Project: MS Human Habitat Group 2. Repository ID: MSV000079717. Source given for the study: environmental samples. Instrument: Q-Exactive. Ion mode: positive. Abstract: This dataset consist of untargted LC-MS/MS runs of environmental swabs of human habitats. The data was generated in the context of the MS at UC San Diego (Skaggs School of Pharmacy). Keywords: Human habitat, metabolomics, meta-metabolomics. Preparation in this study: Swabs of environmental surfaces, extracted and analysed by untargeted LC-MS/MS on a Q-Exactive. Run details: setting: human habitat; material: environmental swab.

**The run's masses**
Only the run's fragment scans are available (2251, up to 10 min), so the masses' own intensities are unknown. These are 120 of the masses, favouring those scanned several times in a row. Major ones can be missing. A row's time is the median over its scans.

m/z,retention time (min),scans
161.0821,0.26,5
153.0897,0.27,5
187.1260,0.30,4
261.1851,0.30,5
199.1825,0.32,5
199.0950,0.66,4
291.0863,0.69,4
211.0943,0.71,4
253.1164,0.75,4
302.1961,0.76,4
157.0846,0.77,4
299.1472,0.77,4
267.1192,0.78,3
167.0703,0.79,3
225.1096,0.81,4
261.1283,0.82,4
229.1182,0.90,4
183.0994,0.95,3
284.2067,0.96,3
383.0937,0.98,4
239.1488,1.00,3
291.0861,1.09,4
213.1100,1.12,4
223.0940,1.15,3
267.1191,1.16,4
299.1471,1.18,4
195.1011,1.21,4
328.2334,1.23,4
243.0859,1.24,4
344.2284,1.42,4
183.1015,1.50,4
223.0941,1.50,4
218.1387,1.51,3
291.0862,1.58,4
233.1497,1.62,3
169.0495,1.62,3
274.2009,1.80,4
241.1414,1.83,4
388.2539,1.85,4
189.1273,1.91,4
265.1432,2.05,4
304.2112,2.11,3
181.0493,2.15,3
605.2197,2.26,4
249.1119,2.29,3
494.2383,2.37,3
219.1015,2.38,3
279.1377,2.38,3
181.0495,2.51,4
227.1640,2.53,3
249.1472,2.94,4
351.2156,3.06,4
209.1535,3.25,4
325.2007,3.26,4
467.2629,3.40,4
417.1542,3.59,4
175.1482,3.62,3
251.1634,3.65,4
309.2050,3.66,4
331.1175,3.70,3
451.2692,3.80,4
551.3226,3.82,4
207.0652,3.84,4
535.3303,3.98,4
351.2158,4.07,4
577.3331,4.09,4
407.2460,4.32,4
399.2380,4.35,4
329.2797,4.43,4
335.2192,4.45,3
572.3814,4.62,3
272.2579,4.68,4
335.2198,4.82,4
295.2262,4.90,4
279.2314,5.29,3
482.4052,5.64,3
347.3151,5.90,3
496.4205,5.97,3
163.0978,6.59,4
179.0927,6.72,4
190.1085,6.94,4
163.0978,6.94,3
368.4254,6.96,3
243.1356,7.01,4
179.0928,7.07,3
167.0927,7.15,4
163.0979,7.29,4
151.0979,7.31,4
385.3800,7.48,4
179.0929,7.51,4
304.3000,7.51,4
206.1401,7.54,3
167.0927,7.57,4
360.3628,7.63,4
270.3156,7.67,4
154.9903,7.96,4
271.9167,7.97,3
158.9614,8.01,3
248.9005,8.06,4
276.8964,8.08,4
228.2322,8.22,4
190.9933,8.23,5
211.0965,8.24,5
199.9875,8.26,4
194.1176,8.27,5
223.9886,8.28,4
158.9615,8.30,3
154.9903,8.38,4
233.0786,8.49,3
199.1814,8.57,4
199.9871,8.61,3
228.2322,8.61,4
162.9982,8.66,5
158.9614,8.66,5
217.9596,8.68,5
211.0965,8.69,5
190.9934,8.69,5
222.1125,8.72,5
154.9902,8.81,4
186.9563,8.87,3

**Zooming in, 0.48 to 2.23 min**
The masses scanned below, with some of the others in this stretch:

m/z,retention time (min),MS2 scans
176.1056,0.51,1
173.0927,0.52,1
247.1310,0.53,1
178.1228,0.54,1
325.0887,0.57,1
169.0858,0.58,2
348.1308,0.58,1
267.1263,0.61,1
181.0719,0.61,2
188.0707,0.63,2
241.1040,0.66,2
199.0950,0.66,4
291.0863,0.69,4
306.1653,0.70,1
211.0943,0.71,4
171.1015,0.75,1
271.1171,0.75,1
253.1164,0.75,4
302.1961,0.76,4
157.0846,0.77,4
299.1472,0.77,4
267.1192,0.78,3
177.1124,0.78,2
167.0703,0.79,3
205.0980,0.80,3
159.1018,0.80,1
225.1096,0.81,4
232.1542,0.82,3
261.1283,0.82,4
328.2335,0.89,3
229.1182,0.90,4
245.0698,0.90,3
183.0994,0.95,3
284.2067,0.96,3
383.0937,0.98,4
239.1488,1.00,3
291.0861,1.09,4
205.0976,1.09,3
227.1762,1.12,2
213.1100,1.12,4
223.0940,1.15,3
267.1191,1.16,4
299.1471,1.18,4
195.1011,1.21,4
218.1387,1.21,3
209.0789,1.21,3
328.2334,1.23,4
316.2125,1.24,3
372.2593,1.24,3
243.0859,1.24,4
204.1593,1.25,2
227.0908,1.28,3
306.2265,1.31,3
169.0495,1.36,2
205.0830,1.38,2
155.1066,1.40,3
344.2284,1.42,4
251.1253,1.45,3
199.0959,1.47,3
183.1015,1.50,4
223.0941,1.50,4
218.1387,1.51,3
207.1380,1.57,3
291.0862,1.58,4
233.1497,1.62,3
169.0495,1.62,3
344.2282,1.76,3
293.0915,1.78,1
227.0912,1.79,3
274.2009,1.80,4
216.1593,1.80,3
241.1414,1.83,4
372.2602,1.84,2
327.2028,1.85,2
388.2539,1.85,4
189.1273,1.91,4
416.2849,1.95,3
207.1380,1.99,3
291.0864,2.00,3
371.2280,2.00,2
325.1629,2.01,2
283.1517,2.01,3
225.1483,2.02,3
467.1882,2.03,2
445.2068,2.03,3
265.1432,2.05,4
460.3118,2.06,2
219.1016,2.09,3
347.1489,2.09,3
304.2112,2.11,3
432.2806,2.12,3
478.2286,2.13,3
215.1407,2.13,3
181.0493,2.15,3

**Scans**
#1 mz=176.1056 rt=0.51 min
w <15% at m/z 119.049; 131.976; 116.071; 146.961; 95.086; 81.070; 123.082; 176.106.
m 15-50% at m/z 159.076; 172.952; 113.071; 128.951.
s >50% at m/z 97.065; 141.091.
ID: Low-mass fragments fit 97.065 C6H9O+, 95.086 C7H11+, 81.070 C6H9+. No confident formula. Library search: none.

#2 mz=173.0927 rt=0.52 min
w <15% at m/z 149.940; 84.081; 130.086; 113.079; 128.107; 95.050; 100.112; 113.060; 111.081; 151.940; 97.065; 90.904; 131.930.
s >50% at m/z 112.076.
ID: Likely formula C7H12N2O3 ([M+H]+, ion C7H13N2O3+).
Peaks:
- 84.081 = C5H10N+ (C2H3NO3 lost)
- 95.050 = C6H7O+ (CH6N2O2 lost)
- 97.065 = C6H9O+ (CH4N2O2 lost)
- 112.076 = C6H10NO+ (CH3NO2 lost)
- 113.060 = C6H9O2+ (CH4N2O lost)
- 130.086 = C6H12NO2+ (HNCO lost)

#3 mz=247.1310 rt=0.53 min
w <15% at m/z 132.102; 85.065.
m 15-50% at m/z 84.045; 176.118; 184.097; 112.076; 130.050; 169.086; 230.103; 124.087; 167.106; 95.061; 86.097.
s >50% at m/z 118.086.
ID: Low-mass fragments fit 124.087 C6H10N3+, 118.086 C5H12NO2+, 112.076 C6H10NO+, 95.061 C5H7N2+, 86.097 C5H12N+, 85.065 C5H9O+, 84.045 C4H6NO+. Possible markers: 86.097 (leucine or isoleucine immonium), 84.045 (glutamate or glutamine fragment). No confident formula. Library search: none.

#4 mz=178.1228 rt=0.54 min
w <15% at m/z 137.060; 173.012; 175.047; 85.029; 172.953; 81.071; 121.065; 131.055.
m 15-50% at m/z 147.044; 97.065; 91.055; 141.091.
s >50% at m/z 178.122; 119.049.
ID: Best ion formula, uncertain: C11H16NO+.

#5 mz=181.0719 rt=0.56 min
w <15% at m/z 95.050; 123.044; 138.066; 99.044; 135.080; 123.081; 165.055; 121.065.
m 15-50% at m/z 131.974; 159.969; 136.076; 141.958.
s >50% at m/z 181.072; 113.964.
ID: Best ion formula, uncertain: C7H9N4O2+. Some main peaks are unassigned, so the spectrum may be mixed.

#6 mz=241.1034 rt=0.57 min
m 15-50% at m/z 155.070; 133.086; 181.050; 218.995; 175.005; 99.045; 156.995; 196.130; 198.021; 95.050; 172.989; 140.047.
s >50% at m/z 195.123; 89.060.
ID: Low-mass fragments fit 99.045 C5H7O2+, 89.060 C4H9O2+. Possible markers: 89.060 (polyethylene glycol unit). No confident formula. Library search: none.

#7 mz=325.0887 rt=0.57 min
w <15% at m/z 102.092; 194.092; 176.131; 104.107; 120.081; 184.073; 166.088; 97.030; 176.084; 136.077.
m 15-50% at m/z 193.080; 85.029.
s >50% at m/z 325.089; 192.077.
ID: Low-mass fragments fit 120.081 C8H10N+, 104.107 C5H14NO+, 102.092 C5H12NO+, 85.029 C4H5O2+. No confident formula. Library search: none.

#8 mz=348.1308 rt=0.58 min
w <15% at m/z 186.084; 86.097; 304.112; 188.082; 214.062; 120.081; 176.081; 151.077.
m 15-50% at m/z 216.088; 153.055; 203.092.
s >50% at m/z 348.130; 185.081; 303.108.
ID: Likely formula C15H17N5O5 ([M+H]+, ion C15H18N5O5+).
Candidates for C15H17N5O5 [M+H]+, with the chance of each:
- Kinetin Riboside, OCC1OC(n2cnc3c(NCc4ccco4)ncnc32)C(O)C1O (20%)
- none of these (80%)
Peaks:
- 86.097 = C5H12N+
- 120.081 = C8H10N+
- 153.055 = C8H9O3+ (C7H9N5O2 lost)
- 176.081 = C9H10N3O+ (C6H8N2O4 lost)
- 185.081 = C9H13O4+ (C6H5N5O lost)
- 188.082 = C10H10N3O+ (C5H8N2O4 lost)
- 214.062 = C11H8N3O2+ (C4H10N2O3 lost)
- 216.088 = C10H10N5O+ (C5H8O4 lost)
- 303.108 = C14H15N4O4+ (CH3NO lost)
- 348.130 = C15H18N5O5+ precursor

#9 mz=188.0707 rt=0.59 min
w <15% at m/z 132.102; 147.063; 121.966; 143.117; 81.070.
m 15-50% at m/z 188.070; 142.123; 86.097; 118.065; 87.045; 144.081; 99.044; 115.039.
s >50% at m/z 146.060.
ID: The ion is C11H10NO2+.
Peaks:
- 99.044 = C5H7O2+ (C6H3N lost)
- 118.065 = C8H8N+ (C3H2O2 lost)
- 144.081 = C10H10N+ (CO2 lost)
- 146.060 = C9H8NO+ (C2H2O lost)
- 188.070 = C11H10NO2+ precursor

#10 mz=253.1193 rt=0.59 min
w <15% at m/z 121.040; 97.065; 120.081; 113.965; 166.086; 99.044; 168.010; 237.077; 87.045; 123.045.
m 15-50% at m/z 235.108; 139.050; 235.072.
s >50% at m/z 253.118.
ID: Best ion formula, uncertain: C12H17N2O4+.
Peaks:
- 97.065 = C6H9O+ (C6H8N2O3 lost)
- 99.044 = C5H7O2+ (C7H10N2O2 lost)
- 120.081 = C8H10N+ (C4H7NO4 lost)
- 121.040 = C6H5N2O+ (C6H12O3 lost)
- 139.050 = C6H7N2O2+ (C6H10O2 lost)
- 166.086 = C9H12NO2+ (C3H5NO2 lost)
- 235.108 = C12H15N2O3+ (H2O lost)
- 253.118 = C12H17N2O4+ precursor

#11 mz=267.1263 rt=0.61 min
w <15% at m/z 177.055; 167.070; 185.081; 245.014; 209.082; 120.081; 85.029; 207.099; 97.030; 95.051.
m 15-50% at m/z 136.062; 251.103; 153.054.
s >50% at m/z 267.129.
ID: Low-mass fragments fit 120.081 C8H10N+. Possible markers: 120.081 (phenylalanine immonium). No confident formula. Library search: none.

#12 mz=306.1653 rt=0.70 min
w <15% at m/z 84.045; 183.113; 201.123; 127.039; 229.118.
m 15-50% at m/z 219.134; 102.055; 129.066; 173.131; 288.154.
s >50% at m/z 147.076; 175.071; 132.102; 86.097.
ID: Likely formula C12H23N3O6 ([M+H]+, ion C12H24N3O6+).
Candidates for C12H23N3O6 [M+H]+, with the chance of each:
- Ser-Ser-Leu, CC(C)CC(NC(=O)C(CO)NC(=O)C(N)CO)C(=O)O (49%)
- Ser-Ser-Ile, CCC(C)C(NC(=O)C(CO)NC(=O)C(N)CO)C(=O)O (10%)
- none of these (41%)
Peaks:
- 84.045 = C4H6NO+
- 86.097 = C5H12N+
- 102.055 = C4H8NO2+
- 127.039 = C6H7O3+ (C6H17N3O3 lost)
- 129.066 = C5H9N2O2+ (C7H15NO4 lost)
- 132.102 = C6H14NO2+ (C6H10N2O4 lost)
- 147.076 = C5H11N2O3+ (C7H13NO3 lost)
- 175.071 = C6H11N2O4+ (C6H13NO2 lost)
- 183.113 = C9H15N2O2+ (C3H9NO4 lost)
- 201.123 = C9H17N2O3+ (C3H7NO3 lost)
- 219.134 = C9H19N2O4+ (C3H5NO2 lost)
- 229.118 = C10H17N2O4+ (C2H7NO2 lost)

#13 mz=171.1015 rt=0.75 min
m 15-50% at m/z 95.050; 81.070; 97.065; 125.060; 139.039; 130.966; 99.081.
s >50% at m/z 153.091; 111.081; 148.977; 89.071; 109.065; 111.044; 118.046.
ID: Likely formula C9H14O3 ([M+H]+, ion C9H15O3+).
Peaks:
- 81.070 = C6H9+ (C3H6O3 lost)
- 95.050 = C6H7O+ (C3H8O2 lost)
- 97.065 = C6H9O+ (C3H6O2 lost)
- 99.081 = C6H11O+ (C3H4O2 lost)
- 109.065 = C7H9O+ (C2H6O2 lost)
- 111.044 = C6H7O2+ (C3H8O lost)
- 111.081 = C7H11O+ (C2H4O2 lost)
- 125.060 = C7H9O2+ (C2H6O lost)
- 153.091 = C9H13O2+ (H2O lost)

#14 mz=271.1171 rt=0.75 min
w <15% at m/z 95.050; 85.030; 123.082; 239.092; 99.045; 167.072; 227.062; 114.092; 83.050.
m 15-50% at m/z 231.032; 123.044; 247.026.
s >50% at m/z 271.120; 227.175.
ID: Precursor loses CH4O to 239.092. Low-mass fragments fit 123.044 C7H7O2+. No confident formula. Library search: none.

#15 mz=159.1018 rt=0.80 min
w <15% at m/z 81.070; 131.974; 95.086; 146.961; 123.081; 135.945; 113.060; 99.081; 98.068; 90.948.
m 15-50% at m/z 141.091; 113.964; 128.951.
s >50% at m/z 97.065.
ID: Likely formula C8H14O3 ([M+H]+, ion C8H15O3+).
Peaks:
- 81.070 = C6H9+ (C2H6O3 lost)
- 95.086 = C7H11+ (CH2O2 + H2O lost)
- 97.065 = C6H9O+ (C2H6O2 lost)
- 99.081 = C6H11O+ (C2H4O2 lost)
- 113.060 = C6H9O2+ (C2H6O lost)
- 141.091 = C8H13O2+ (H2O lost)

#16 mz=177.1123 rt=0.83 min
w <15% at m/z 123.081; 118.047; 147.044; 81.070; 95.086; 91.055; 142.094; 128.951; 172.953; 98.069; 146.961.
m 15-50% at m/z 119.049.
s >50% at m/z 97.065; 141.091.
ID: Likely formula C8H16O4 ([M+H]+, ion C8H17O4+).
Candidates for C8H16O4 [M+H]+, with the chance of each:
- CC(O)C1(O)CCC(O)OC1C (in silico) (18%)
- 2,3-Dihydropyrenophorolic acid, CC(O)CCC(O)CCC(=O)O (4%)
- none of these (78%)
Peaks:
- 81.070 = C6H9+
- 91.055 = C7H7+
- 95.086 = C7H11+
- 97.065 = C6H9O+
- 141.091 = C8H13O2+ (2 H2O lost)

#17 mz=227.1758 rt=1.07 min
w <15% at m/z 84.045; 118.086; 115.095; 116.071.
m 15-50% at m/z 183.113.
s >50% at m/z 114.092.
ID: The ion is C12H23N2O2+.
Peaks:
- 84.045 = C4H6NO+ (C8H17NO lost)
- 114.092 = C6H12NO+ (C6H11NO lost)
- 116.071 = C5H10NO2+ (C7H13N lost)
- 118.086 = C5H12NO2+ (C7H11N lost)
- 183.113 = C9H15N2O2+ (C3H8 lost)

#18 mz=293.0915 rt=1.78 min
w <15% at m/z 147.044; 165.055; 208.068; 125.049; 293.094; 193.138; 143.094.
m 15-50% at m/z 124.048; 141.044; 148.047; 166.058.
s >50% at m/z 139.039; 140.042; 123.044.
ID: Low-mass fragments fit 139.039 C7H7O3+, 123.044 C7H7O2+. No confident formula. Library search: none.

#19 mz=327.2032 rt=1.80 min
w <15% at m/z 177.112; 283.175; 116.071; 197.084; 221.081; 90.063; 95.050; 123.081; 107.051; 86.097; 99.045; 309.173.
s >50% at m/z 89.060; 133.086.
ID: Likely heptaethylene glycol, OCCOCCOCCOCCOCCOCCOCCO (C14H30O8, [M+H]+). Class: Organooxygen compounds.
Candidates for C14H30O8 [M+H]+, with the chance of each:
- heptaethylene glycol, OCCOCCOCCOCCOCCOCCOCCO (89%)
- none of these (11%)
Peaks:
- 89.060 = C4H9O2+
- 95.050 = C6H7O+
- 99.045 = C5H7O2+
- 177.112 = C8H17O4+ (C6H14O4 lost)
- 283.175 = C12H27O7+ (C2H4O lost)

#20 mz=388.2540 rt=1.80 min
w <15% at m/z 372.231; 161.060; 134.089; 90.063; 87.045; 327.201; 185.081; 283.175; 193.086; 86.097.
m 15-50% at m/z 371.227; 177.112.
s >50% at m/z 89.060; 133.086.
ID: Likely Octaethylene glycol, OCCOCCOCCOCCOCCOCCOCCOCCO (C16H34O9, [M+NH4]+). Class: Organooxygen compounds.
Candidates for C16H34O9 [M+NH4]+, with the chance of each:
- Octaethylene glycol, OCCOCCOCCOCCOCCOCCOCCOCCO (89%)
- none of these (11%)
Peaks:
- 87.045 = C4H7O2+
- 89.060 = C4H9O2+
- 161.060 = C10H9O2+
- 177.112 = C8H17O4+
- 371.227 = C16H35O9+ (NH3 lost)

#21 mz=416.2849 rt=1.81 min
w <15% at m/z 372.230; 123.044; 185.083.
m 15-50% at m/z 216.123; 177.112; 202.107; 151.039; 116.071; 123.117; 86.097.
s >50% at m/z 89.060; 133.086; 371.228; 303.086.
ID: Best ion formula, uncertain: C18H42NO9+. Class: Organooxygen compounds. A better scan would help confirm this.
Peaks:
- 89.060 = C4H9O2+
- 123.044 = C7H7O2+
- 123.117 = C9H15+
- 151.039 = C8H7O3+
- 177.112 = C8H17O4+
- 202.107 = C9H16NO4+
- 216.123 = C10H18NO4+
- 371.228 = C16H35O9+ (C2H7N lost)

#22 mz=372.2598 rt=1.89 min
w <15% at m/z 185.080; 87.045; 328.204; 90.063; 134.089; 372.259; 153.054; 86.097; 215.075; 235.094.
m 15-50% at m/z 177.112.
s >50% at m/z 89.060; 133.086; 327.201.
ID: Likely formula C16H34O8 ([M+NH4]+, ion C16H38NO8+). Class: Organooxygen compounds.
Peaks:
- 87.045 = C4H7O2+
- 89.060 = C4H9O2+
- 153.054 = C8H9O3+
- 177.112 = C8H17O4+
- 185.080 = C9H13O4+
- 327.201 = C14H31O8+ (C2H7N lost)
- 372.259 = C16H38NO8+ precursor

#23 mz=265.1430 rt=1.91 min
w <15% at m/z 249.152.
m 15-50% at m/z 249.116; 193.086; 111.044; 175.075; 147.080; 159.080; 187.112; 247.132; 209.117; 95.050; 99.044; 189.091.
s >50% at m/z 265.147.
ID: Precursor loses H2O to 247.132. Low-mass fragments fit 111.044 C6H7O2+, 99.044 C5H7O2+, 95.050 C6H7O+. No confident formula. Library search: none.

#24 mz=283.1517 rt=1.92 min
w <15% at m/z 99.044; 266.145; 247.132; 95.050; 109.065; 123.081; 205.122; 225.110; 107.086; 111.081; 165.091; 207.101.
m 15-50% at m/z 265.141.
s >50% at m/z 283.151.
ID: Precursor loses H2O to 265.141. Candidate ion formulas, none certain: C13H24NaO5+, score 0.69. Top candidate: [M+Na]+ of C13H24O5. If C13H24NaO5+: fragments: 265.141 C13H22NaO4+, 225.110 C10H18NaO4+, 205.122 C13H17O2+, 165.091 C10H13O2+, 111.081 C7H11O+, 109.065 C7H9O+, 107.086 C8H11+, 99.044 C5H7O2+, 95.050 C6H7O+. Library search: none.

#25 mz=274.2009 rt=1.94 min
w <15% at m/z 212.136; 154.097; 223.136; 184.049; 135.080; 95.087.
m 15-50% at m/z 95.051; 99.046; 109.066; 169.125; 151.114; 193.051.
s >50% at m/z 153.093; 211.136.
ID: Best ion formula, uncertain: C14H28NO4+. A better scan would help confirm this. Some main peaks are unassigned, so the spectrum may be mixed.

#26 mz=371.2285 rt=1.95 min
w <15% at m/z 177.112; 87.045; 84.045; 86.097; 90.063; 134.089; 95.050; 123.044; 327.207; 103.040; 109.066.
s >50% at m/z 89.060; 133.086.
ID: Likely Octaethylene glycol, OCCOCCOCCOCCOCCOCCOCCOCCO (C16H34O9, [M+H]+). Class: Organooxygen compounds.
Candidates for C16H34O9 [M+H]+, with the chance of each:
- Octaethylene glycol, OCCOCCOCCOCCOCCOCCOCCOCCO (89%)
- none of these (11%)
Peaks:
- 87.045 = C4H7O2+
- 89.060 = C4H9O2+
- 177.112 = C8H17O4+ (C8H18O5 lost)

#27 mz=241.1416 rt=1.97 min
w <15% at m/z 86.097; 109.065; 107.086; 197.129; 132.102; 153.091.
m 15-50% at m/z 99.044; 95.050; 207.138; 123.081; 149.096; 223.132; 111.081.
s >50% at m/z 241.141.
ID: Precursor loses H2O to 223.132. Low-mass fragments fit 132.102 C6H14NO2+, 86.097 C5H12N+. Possible markers: 86.097 (leucine or isoleucine immonium). No confident formula. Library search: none.

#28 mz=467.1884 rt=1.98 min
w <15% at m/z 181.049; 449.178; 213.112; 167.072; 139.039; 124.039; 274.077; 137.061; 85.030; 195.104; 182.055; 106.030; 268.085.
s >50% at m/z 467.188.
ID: Best ion formula, uncertain: C21H32NaO10+. A better scan would help confirm this.

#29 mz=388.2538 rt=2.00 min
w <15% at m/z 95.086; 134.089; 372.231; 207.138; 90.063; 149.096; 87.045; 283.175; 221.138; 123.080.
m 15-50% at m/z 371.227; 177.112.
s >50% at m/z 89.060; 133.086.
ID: Likely Octaethylene glycol, OCCOCCOCCOCCOCCOCCOCCOCCO (C16H34O9, [M+NH4]+). Class: Organooxygen compounds.
Candidates for C16H34O9 [M+NH4]+, with the chance of each:
- Octaethylene glycol, OCCOCCOCCOCCOCCOCCOCCOCCO (89%)
- none of these (11%)
Peaks:
- 87.045 = C4H7O2+
- 89.060 = C4H9O2+
- 95.086 = C7H11+
- 177.112 = C8H17O4+
- 207.138 = C13H19O2+
- 371.227 = C16H35O9+ (NH3 lost)

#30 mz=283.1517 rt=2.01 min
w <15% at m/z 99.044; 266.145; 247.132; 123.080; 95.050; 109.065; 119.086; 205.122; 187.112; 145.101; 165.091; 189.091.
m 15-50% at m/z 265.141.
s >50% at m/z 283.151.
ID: Likely formula C13H24O5 ([M+Na]+, ion C13H24NaO5+). A better scan would help confirm this.
Peaks:
- 95.050 = C6H7O+
- 99.044 = C5H7O2+ (C8H17NaO3 lost)
- 109.065 = C7H9O+
- 119.086 = C9H11+
- 145.101 = C11H13+
- 165.091 = C10H13O2+
- 187.112 = C13H15O+
- 205.122 = C13H17O2+
- 265.141 = C13H22NaO4+ (H2O lost)
- 283.151 = C13H24NaO5+ precursor

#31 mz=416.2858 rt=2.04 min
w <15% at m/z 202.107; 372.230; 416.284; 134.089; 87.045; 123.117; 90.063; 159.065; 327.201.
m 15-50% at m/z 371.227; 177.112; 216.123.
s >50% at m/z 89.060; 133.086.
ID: Likely formula C18H38O9 ([M+NH4]+, ion C18H42NO9+). Class: Organooxygen compounds.
Candidates for C18H38O9 [M+NH4]+, with the chance of each:
- 3,6,9,12,15,18,21,24-octaoxahexacosan-1-ol, CCOCCOCCOCCOCCOCCOCCOCCOCCO (41%)
- none of these (59%)
Peaks:
- 87.045 = C4H7O2+
- 89.060 = C4H9O2+
- 123.117 = C9H15+
- 159.065 = C7H11O4+
- 177.112 = C8H17O4+
- 202.107 = C9H16NO4+
- 216.123 = C10H18NO4+
- 327.201 = C14H31O8+ (C4H11NO lost)
- 371.227 = C16H35O9+ (C2H7N lost)
- 416.284 = C18H42NO9+ precursor

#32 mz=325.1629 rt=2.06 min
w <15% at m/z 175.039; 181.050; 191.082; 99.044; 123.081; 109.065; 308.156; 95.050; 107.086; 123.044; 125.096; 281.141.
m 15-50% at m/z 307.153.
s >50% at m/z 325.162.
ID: Best ion formula, uncertain: C15H26NaO6+. A better scan would help confirm this.

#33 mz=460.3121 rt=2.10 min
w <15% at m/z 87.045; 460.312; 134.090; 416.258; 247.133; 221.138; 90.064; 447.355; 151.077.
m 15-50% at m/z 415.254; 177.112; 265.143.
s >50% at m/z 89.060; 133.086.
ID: Tentatively PEG-10EO, CCOCCOCCOCCOCCOCCOCCOCCOCCOCCO (C20H42O10, [M+NH4]+). Class: Organooxygen compounds.
Candidates for C20H42O10 [M+NH4]+, with the chance of each:
- PEG-10EO, CCOCCOCCOCCOCCOCCOCCOCCOCCOCCO (53%)
- none of these (47%)
Peaks:
- 87.045 = C4H7O2+
- 89.060 = C4H9O2+
- 177.112 = C8H17O4+
- 221.138 = C10H21O5+
- 247.133 = C15H19O3+
- 415.254 = C18H39O10+ (C2H7N lost)
- 460.312 = C20H46NO10+ precursor

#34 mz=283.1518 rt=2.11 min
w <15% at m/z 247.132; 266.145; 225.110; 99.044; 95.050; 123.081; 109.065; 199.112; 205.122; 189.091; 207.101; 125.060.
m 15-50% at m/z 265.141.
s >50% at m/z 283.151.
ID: Best ion formula, uncertain: C13H24NaO5+.
Peaks:
- 95.050 = C6H7O+
- 99.044 = C5H7O2+ (C8H17NaO3 lost)
- 109.065 = C7H9O+
- 125.060 = C7H9O2+
- 205.122 = C13H17O2+
- 225.110 = C10H18NaO4+ (C3H6O lost)
- 265.141 = C13H22NaO4+ (H2O lost)
- 283.151 = C13H24NaO5+ precursor

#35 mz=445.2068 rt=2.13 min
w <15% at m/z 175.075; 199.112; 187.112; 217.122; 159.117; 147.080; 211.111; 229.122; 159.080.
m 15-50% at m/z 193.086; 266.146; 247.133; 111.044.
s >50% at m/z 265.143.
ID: [M+H]+ of C21H32O10; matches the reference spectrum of CC(C=CC1(O)C2(C)COC1(C)CC(OC1OC(CO)C(O)C(O)C1O)C2)=CC(=O)O. A positional isomer or stereoisomer could give the same spectrum.
Peaks:
- 111.044 = C6H7O2+
- 147.080 = C10H11O+
- 159.080 = C11H11O+
- 159.117 = C12H15+
- 175.075 = C11H11O2+
- 187.112 = C13H15O+
- 193.086 = C11H13O3+
- 199.112 = C14H15O+
- 211.111 = C15H15O+
- 217.122 = C14H17O2+
- 229.122 = C15H17O2+
- 247.133 = C15H19O3+ (C6H14O7 lost)
- 265.143 = C15H21O4+ (C6H12O6 lost)

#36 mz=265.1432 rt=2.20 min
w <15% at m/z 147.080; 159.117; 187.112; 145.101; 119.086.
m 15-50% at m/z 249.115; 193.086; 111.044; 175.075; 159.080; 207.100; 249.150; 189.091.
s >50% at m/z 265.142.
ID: Likely formula C15H20O4 ([M+H]+, ion C15H21O4+).
Peaks:
- 111.044 = C6H7O2+ (C9H14O2 lost)
- 119.086 = C9H11+ (C6H10O4 lost)
- 145.101 = C11H13+ (C4H8O4 lost)
- 147.080 = C10H11O+ (C5H10O3 lost)
- 159.080 = C11H11O+ (C4H10O3 lost)
- 159.117 = C12H15+ (C3H6O4 lost)
- 175.075 = C11H11O2+ (C4H10O2 lost)
- 187.112 = C13H15O+ (C2H6O3 lost)
- 189.091 = C12H13O2+ (C3H8O2 lost)
- 193.086 = C11H13O3+ (C4H8O lost)
- 265.142 = C15H21O4+ precursor

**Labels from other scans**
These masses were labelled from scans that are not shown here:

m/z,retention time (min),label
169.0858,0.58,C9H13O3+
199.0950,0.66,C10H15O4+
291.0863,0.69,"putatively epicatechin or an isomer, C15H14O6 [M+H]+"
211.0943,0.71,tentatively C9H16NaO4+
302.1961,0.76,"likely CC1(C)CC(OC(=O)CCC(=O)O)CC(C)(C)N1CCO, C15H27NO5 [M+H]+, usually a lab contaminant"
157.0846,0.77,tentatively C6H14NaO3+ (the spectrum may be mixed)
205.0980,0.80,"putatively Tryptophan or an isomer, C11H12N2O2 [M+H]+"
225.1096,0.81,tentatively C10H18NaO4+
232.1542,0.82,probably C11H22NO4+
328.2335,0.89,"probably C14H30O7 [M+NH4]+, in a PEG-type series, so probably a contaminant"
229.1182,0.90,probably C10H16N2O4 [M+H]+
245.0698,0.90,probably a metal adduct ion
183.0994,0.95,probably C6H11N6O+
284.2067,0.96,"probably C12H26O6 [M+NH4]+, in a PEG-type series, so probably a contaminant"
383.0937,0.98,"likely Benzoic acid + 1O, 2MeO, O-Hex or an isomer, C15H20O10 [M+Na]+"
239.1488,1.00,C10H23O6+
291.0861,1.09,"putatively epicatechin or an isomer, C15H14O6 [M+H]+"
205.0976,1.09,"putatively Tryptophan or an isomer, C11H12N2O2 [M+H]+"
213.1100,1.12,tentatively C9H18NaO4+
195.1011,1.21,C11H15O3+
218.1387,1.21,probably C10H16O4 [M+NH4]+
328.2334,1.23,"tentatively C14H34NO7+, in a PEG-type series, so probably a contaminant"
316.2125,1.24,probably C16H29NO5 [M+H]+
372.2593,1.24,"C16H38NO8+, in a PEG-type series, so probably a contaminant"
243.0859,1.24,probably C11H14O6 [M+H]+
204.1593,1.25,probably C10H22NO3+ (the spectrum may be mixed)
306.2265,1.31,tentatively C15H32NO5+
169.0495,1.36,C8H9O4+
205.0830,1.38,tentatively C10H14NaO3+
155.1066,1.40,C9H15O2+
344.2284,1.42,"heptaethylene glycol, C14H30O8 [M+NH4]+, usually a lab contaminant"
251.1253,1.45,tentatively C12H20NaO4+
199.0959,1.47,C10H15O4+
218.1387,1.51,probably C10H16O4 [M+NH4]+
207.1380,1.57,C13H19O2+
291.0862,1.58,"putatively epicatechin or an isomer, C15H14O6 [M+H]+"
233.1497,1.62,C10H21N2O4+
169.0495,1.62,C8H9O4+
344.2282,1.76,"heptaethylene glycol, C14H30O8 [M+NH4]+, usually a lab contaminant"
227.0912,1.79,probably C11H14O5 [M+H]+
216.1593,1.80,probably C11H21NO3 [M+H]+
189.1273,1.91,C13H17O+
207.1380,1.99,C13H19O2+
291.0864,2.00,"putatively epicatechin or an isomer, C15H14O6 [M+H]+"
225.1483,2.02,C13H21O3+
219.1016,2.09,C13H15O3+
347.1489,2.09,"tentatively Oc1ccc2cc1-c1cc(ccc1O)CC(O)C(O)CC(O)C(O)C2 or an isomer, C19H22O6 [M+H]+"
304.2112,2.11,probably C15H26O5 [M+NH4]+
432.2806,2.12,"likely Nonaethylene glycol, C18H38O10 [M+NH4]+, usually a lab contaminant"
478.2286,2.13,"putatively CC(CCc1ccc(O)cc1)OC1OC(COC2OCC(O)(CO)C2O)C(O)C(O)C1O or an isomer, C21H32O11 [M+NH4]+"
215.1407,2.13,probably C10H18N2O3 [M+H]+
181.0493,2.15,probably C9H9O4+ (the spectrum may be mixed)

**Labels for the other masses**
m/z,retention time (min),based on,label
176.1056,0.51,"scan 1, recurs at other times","no label (perhaps background, or a peak's tail)"
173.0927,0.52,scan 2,probably C7H12N2O3 [M+H]+
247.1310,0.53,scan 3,no label
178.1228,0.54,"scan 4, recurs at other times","tentatively C11H16NO+ (perhaps background, or a peak's tail)"
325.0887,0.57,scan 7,no label
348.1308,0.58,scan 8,probably C15H17N5O5 [M+H]+
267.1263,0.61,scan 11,no label
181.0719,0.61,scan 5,tentatively C7H9N4O2+ (the spectrum may be mixed)
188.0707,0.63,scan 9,C11H10NO2+
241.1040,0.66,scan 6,no label
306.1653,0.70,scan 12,probably C12H23N3O6 [M+H]+
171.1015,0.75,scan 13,probably C9H14O3 [M+H]+
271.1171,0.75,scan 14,no label
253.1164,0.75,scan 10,tentatively C12H17N2O4+
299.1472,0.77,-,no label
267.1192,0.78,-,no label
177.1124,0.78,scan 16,probably C8H16O4 [M+H]+
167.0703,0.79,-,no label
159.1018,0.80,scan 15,probably C8H14O3 [M+H]+
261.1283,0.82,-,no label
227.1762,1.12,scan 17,C12H23N2O2+
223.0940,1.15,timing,probably [M+Na]+ of the molecule that gives 218.1387 (C10H16O4)
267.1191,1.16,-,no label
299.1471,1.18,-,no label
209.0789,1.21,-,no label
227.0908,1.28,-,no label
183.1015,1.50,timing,probably [M+H-H2O]+ of the molecule that gives 218.1387 (C10H16O4)
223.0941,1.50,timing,probably [M+Na]+ of the molecule that gives 218.1387 (C10H16O4)
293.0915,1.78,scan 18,no label
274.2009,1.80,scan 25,tentatively C14H28NO4+ (the spectrum may be mixed)
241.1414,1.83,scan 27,no label
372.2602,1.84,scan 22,"probably C16H34O8 [M+NH4]+, in a PEG-type series, so probably a contaminant"
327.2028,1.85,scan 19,"likely heptaethylene glycol, C14H30O8 [M+H]+, usually a lab contaminant"
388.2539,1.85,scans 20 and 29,"likely Octaethylene glycol, C16H34O9 [M+NH4]+, usually a lab contaminant"
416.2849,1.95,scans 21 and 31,"probably C18H38O9 [M+NH4]+, in a PEG-type series, so probably a contaminant"
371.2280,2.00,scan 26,"likely Octaethylene glycol, C16H34O9 [M+H]+, usually a lab contaminant"
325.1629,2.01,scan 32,tentatively C15H26NaO6+
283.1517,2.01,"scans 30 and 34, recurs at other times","probably C13H24O5 [M+Na]+ (perhaps background, or a peak's tail)"
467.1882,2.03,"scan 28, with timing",probably [M+Na]+ of the molecule that gives 445.2068 (C21H32O10)
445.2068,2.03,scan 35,"putatively CC(C=CC1(O)C2(C)COC1(C)CC(OC1OC(CO)C(O)C(O)C1O)C2)=CC(=O)O or an isomer, C21H32O10 [M+H]+"
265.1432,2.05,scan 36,probably C15H20O4 [M+H]+
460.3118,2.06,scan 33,"tentatively PEG-10EO, C20H42O10 [M+NH4]+, usually a lab contaminant"

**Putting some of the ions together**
- At 1.21 min, 2 masses probably come from one molecule, C10H16O4: 218.1387 [M+NH4]+ and 223.0940 [M+Na]+.
- At 1.51 min, 3 masses probably come from one molecule, C10H16O4: 218.1387 [M+NH4]+, 223.0941 [M+Na]+ and 183.1015 [M+H-H2O]+.
- At 2.03 min, 2 masses probably come from one molecule, putatively CC(C=CC1(O)C2(C)COC1(C)CC(OC1OC(CO)C(O)C(O)C1O)C2)=CC(=O)O or an isomer (C21H32O10): 445.2068 [M+H]+ and 467.1882 [M+Na]+.